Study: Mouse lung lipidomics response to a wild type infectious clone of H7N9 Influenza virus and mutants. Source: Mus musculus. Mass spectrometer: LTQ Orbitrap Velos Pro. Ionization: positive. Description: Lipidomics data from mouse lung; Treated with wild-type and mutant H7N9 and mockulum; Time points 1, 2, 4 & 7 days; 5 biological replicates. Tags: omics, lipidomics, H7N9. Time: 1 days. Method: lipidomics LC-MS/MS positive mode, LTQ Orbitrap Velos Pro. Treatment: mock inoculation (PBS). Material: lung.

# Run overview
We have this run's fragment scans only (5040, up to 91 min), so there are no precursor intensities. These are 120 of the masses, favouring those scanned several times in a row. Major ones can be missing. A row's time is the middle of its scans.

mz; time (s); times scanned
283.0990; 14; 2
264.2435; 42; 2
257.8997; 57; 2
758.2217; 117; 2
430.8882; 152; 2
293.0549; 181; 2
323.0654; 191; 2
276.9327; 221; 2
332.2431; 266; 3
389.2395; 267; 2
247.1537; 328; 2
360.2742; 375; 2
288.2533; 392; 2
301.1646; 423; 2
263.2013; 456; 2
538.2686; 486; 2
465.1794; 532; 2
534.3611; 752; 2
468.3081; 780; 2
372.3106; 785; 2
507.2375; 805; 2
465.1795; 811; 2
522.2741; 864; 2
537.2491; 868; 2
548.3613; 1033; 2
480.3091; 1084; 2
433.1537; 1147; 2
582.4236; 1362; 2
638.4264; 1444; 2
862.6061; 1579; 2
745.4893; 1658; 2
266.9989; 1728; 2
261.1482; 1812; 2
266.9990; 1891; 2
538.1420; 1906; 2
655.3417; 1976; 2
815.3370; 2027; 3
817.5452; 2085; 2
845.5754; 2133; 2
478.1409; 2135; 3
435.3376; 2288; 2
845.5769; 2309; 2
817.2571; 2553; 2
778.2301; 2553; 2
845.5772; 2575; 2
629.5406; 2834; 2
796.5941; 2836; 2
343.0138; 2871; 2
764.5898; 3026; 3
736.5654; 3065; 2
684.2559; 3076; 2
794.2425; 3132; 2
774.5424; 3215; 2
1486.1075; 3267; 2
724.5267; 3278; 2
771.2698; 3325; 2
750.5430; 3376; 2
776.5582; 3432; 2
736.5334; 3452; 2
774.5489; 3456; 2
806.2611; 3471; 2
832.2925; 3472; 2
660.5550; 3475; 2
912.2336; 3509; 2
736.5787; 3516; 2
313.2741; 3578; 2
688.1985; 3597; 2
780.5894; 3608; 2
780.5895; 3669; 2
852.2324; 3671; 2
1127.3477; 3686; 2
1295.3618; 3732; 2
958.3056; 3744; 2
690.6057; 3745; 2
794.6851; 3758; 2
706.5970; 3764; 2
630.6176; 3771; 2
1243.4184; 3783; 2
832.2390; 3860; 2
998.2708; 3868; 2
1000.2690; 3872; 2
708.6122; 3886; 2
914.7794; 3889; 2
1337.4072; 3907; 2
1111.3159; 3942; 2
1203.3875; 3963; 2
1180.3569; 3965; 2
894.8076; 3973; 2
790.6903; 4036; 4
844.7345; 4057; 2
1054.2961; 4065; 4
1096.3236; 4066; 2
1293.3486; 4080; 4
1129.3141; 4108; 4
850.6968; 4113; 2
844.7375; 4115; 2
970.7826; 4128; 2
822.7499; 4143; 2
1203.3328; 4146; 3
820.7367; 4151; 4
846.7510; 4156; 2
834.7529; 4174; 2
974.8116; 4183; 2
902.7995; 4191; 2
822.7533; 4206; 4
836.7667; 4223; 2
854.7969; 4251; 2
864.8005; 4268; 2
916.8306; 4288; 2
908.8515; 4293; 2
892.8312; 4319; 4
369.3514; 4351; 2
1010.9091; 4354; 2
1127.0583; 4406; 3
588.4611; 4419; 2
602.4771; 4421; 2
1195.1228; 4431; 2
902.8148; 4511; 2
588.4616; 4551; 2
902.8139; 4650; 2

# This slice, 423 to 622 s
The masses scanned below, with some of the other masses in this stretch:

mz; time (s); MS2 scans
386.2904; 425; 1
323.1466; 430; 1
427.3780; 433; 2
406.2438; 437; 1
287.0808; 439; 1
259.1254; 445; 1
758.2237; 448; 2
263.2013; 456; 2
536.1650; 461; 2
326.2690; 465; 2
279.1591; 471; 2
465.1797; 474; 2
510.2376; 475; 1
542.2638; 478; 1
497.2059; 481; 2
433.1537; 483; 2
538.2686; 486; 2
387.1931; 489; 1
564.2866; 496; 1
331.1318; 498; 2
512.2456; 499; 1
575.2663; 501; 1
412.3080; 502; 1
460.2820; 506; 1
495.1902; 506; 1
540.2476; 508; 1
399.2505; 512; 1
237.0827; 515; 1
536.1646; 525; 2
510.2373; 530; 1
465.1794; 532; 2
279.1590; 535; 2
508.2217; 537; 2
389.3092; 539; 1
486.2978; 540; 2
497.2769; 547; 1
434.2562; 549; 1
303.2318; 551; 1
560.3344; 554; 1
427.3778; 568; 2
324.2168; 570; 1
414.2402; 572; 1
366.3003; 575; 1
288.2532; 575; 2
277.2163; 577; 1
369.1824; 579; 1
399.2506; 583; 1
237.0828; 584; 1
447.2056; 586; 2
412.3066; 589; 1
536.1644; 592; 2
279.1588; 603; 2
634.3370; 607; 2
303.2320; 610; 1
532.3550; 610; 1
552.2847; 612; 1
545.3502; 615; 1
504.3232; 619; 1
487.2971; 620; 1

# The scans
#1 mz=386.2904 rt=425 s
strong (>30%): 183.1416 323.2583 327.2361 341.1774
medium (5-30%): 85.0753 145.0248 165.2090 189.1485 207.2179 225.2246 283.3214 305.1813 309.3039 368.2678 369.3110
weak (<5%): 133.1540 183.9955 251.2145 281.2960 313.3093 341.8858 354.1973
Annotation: Best ion formula, uncertain: C21H40NO5+. A better scan would help confirm this. Much of the strong signal is not assigned to this ion.

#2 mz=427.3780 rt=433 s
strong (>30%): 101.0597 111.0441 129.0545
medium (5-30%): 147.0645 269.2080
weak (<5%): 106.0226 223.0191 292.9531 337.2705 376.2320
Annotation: Ion C26H51O4+, likely [M+H]+ of C26H50O4; structure open.
Candidates for C26H50O4 [M+H]+, with the chance of each: 21% bis(8-methylnonyl) hexanedioate, CC(C)CCCCCCCOC(=O)CCCCC(=O)OCCCCCCCC(C)C; 8% didecyl hexanedioate, CCCCCCCCCCOC(=O)CCCCC(=O)OCCCCCCCCCC; 3% bis(5-methyl-2-propan-2-ylhexyl) hexanedioate, CC(C)CCC(COC(=O)CCCCC(=O)OCC(CCC(C)C)C(C)C)C(C)C; 68% none of these
Peaks: 101.0597: C5H9O2+; 111.0441: C6H7O2+; 129.0545: C6H9O3+; 147.0645: C6H11O4+

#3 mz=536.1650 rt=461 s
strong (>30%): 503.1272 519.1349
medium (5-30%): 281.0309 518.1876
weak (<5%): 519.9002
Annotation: Reads as siloxane background ion. A better scan would help confirm this.

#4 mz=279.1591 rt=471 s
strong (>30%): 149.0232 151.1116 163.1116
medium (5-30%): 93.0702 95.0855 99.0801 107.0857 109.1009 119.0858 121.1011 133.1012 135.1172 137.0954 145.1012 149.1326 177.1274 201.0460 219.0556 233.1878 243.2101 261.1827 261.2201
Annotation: Ion C16H23O4+, likely [M+H]+ of C16H22O4; structure open. A better scan would help confirm this.
Peaks: 93.0702: C7H9+; 95.0855: C7H11+; 99.0801: C6H11O+; 107.0857: C8H11+; 109.1009: C8H13+; 119.0858: C9H11+; 121.1011: C9H13+; 133.1012: C10H13+; 135.1172: C10H15+; 137.0954: C9H13O+; 145.1012: C11H13+; 149.0232: C8H5O3+; 149.1326: C11H17+; 151.1116: C10H15O+; 163.1116: C11H15O+; 177.1274: C12H17O+

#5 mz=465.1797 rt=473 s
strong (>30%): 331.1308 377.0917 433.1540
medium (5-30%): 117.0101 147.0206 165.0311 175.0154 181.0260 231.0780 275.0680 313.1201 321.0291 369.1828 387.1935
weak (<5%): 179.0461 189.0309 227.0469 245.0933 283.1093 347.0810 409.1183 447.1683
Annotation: Neutral losses: CH4O to 433.1540. Tentative formulas, best first: C20H35O8P2+, score 0.64. The first would be C20H34O8P2 as [M+H]+. If C20H35O8P2+: fragment formulas: 433.1540 C19H31O7P2+, 409.1183 C16H27O8P2+, 377.0917 C15H23O7P2+, 369.1828 C19H30O5P+, 321.0291 C11H15O7P2+, 313.1201 C15H22O5P+, 231.0780 C10H16O4P+, 181.0260 C5H10O5P+, 175.0154 C6H8O4P+, 165.0311 C5H10O4P+, 147.0206 C5H8O3P+. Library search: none.

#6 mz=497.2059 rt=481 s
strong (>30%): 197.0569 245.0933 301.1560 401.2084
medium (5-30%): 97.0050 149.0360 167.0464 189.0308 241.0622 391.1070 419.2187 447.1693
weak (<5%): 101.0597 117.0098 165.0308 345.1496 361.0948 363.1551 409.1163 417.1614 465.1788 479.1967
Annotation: Best ion formula, uncertain: C21H39O9P2+.
Peaks: 97.0050: CH6O3P+; 149.0360: C5H10O3P+; 167.0464: C5H12O4P+; 189.0308: C7H10O4P+; 197.0569: C6H14O5P+; 241.0622: C11H14O4P+; 245.0933: C11H18O4P+; 301.1560: C15H26O4P+; 401.2084: C20H34O6P+ (CH5O3P lost); 447.1693: C20H33O7P2+

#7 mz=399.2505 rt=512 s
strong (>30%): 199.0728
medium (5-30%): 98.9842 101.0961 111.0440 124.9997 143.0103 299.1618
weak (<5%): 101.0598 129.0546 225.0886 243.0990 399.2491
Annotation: Formula C18H39O7P, ion [M+H]+. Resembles Tri(butoxyethyl)phosphate (CCCCOCCOP(=O)(OCCOCCCC)OCCOCCCC) but not peak for peak; possibly an isomer.
Peaks: 98.9842: H4O4P+; 101.0961: C6H13O+; 124.9997: C2H6O4P+; 143.0103: C2H8O5P+; 199.0728: C6H16O5P+; 225.0886: C8H18O5P+; 243.0990: C8H20O6P+; 299.1618: C12H28O6P+; 399.2491: C18H40O7P+ (precursor)

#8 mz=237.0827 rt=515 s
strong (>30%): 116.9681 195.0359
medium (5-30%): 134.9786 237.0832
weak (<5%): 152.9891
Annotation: Reads as inorganic or metal-containing ion.

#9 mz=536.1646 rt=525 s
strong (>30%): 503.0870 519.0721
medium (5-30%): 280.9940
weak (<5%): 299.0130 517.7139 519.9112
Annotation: Reads as siloxane background ion. A better scan would help confirm this.

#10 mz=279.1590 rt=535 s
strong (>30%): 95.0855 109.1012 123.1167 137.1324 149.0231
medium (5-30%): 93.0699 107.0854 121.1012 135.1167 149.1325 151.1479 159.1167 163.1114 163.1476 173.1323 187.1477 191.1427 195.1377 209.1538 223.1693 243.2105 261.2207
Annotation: The ion is C16H23O4+. Class: Benzene and substituted derivatives.
Peaks: 93.0699: C7H9+; 95.0855: C7H11+; 107.0854: C8H11+; 109.1012: C8H13+; 121.1012: C9H13+; 123.1167: C9H15+; 135.1167: C10H15+; 137.1324: C10H17+; 149.0231: C8H5O3+; 149.1325: C11H17+; 151.1479: C11H19+; 159.1167: C12H15+; 163.1114: C11H15O+; 163.1476: C12H19+; 173.1323: C13H17+; 187.1477: C14H19+ (C2H4O4 lost); 191.1427: C13H19O+ (C3H4O3 lost); 195.1377: C12H19O2+ (C4H4O2 lost); 209.1538: C13H21O2+ (C3H2O2 lost); 223.1693: C14H23O2+ (C2O2 lost)

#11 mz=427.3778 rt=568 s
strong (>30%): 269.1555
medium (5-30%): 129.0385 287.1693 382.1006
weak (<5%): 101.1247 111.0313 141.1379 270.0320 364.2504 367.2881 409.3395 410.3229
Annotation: The ion is C26H51O4+. A better scan would help confirm this. Much of the strong signal is not assigned to this ion.

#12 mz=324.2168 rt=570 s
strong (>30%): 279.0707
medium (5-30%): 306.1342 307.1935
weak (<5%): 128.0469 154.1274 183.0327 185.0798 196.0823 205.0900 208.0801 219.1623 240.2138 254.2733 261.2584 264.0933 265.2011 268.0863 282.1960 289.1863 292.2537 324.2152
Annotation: Best ion formula, uncertain: C18H30NO4+. A better scan would help confirm this. Much of the strong signal is not assigned to this ion.

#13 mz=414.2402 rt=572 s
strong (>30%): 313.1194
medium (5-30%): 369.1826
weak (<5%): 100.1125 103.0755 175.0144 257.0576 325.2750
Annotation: Neutral losses: C2H7N to 369.1826. Tentative formulas, best first: C21H37NO5P+, score 0.24. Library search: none.

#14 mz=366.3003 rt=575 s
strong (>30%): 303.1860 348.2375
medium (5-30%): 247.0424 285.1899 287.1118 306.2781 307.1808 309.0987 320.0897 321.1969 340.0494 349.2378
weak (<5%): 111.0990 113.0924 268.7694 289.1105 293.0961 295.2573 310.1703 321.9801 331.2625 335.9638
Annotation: Best ion formula, uncertain: C22H40NO3+. A better scan would help confirm this. Much of the strong signal is not assigned to this ion.

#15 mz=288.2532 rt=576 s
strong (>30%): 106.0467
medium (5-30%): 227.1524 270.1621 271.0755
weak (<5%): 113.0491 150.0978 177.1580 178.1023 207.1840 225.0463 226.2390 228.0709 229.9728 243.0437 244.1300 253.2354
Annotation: Best ion formula, uncertain: C16H34NO3+. A better scan would help confirm this. Much of the strong signal is not assigned to this ion.

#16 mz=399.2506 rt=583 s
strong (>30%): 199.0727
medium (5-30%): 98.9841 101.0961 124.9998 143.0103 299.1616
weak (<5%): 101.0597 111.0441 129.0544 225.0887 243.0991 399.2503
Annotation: Tentative: Tri(butoxyethyl)phosphate (C18H39O7P, [M+H]+), CCCCOCCOP(=O)(OCCOCCCC)OCCOCCCC, or a close isomer.
Peaks: 98.9841: H4O4P+; 101.0961: C6H13O+; 124.9998: C2H6O4P+; 143.0103: C2H8O5P+; 199.0727: C6H16O5P+; 225.0887: C8H18O5P+; 243.0991: C8H20O6P+; 299.1616: C12H28O6P+; 399.2503: C18H40O7P+ (precursor)

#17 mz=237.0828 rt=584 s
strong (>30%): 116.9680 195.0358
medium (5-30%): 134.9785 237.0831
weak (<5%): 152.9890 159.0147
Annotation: Reads as inorganic or metal-containing ion.

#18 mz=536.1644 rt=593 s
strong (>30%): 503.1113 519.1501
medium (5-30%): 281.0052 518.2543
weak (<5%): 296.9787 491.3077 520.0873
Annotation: Reads as siloxane background ion. A better scan would help confirm this.

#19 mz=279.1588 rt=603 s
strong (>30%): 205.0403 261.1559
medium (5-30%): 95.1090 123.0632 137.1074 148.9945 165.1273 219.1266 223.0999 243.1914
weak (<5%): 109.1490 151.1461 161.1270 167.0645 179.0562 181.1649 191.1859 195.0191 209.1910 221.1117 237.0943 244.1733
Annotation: The ion is C16H23O4+. A better scan would help confirm this. Much of the strong signal is not assigned to this ion.

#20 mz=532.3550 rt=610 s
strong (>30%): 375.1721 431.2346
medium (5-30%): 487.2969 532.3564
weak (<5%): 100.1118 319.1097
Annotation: Neutral losses: C2H7N to 487.2969. Tentative formulas, best first: C31H51NO4P+, score 0.10. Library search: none.

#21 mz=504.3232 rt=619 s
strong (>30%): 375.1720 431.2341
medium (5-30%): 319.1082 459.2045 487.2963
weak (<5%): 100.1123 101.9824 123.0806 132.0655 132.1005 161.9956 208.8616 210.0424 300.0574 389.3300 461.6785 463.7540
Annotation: Best ion formula, uncertain: C29H47NO4P+.
Candidates for C29H43O4P [M+NH4]+, with the chance of each: 46% CC(C)(C)c1cc2c(c(C(C)(C)C)c1)OP(=O)(O)Oc1c(cc(C(C)(C)C)cc1C(C)(C)C)C2; 54% none of these
Peaks: 319.1082: C17H20O4P+; 375.1720: C21H28O4P+; 431.2341: C25H36O4P+ (C4H11N lost); 487.2963: C29H44O4P+ (NH3 lost)

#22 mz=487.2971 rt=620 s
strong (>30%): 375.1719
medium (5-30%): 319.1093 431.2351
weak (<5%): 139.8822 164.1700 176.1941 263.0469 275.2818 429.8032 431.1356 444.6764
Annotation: Ion C29H44O4P+, likely [M+H]+ of C29H43O4P; structure open.
Candidates for C29H43O4P [M+H]+, with the chance of each: 52% CC(C)(C)c1cc2c(c(C(C)(C)C)c1)OP(=O)(O)Oc1c(cc(C(C)(C)C)cc1C(C)(C)C)C2; 4% CC(C)(C)c1ccc2c(C(C)(C)C)c1Cc1c(C(C)(C)C)ccc(c1C(C)(C)C)OP(=O)(O)O2; 4% COP1(=O)Oc2c(cc(C(C)(C)C)cc2C(C)(C)C)-c2cc(C(C)(C)C)cc(C(C)(C)C)c2O1; 4% CC(C)(C)c1cc2c(c(C(C)(C)C)c1)Cc1c(cc(C(C)(C)C)cc1C(C)(C)C)OP(=O)(O)O2; 36% none of these
Peaks: 319.1093: C17H20O4P+; 375.1719: C21H28O4P+; 431.2351: C25H36O4P+ (C4H8 lost)

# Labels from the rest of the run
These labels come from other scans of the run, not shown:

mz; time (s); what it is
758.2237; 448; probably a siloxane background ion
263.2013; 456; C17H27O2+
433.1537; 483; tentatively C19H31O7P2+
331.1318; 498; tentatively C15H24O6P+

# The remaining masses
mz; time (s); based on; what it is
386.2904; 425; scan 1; tentatively C21H40NO5+ (the spectrum may be mixed)
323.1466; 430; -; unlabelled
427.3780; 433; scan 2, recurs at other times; probably C26H50O4 [M+H]+ (perhaps background, or a peak's tail)
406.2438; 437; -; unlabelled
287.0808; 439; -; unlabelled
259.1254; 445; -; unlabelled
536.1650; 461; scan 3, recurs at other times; probably a siloxane background ion (perhaps background, or a peak's tail)
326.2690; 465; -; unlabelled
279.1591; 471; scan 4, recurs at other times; probably C16H22O4 [M+H]+ (perhaps background, or a peak's tail)
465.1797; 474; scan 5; unlabelled
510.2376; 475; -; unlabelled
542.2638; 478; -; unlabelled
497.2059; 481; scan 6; tentatively C21H39O9P2+
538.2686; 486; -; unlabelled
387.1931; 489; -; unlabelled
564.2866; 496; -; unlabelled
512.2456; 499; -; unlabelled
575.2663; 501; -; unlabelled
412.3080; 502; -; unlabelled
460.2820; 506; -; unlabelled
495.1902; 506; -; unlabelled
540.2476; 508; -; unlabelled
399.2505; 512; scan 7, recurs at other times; tentatively Tri(butoxyethyl)phosphate or an isomer, C18H39O7P [M+H]+, usually a lab contaminant (perhaps background, or a peak's tail)
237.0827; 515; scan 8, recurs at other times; probably an inorganic or metal-containing ion (perhaps background, or a peak's tail)
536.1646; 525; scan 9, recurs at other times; probably a siloxane background ion (perhaps background, or a peak's tail)
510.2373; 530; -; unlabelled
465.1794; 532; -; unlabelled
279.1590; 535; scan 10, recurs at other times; C16H23O4+ (perhaps background, or a peak's tail)
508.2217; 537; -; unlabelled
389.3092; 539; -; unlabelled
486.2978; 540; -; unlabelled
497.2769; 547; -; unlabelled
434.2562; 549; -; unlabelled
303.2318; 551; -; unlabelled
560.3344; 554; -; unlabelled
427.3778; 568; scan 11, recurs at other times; probably C26H51O4+ (the spectrum may be mixed) (perhaps background, or a peak's tail)
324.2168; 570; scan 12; tentatively C18H30NO4+ (the spectrum may be mixed)
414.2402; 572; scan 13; unlabelled
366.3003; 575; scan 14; tentatively C22H40NO3+ (the spectrum may be mixed)
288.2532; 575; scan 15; tentatively C16H34NO3+ (the spectrum may be mixed)
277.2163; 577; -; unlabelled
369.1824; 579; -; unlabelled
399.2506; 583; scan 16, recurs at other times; tentatively Tri(butoxyethyl)phosphate or an isomer, C18H39O7P [M+H]+, usually a lab contaminant (perhaps background, or a peak's tail)
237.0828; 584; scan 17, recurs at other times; probably an inorganic or metal-containing ion (perhaps background, or a peak's tail)
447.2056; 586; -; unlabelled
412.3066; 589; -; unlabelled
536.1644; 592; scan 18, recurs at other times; probably a siloxane background ion (perhaps background, or a peak's tail)
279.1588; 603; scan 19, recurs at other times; probably C16H23O4+ (the spectrum may be mixed) (perhaps background, or a peak's tail)
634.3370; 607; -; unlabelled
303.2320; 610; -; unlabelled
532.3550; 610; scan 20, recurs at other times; unlabelled (perhaps background, or a peak's tail)
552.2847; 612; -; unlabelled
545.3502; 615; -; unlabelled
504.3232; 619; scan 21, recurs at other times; tentatively C29H47NO4P+ (perhaps background, or a peak's tail)
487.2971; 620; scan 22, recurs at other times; probably C29H43O4P [M+H]+ (perhaps background, or a peak's tail)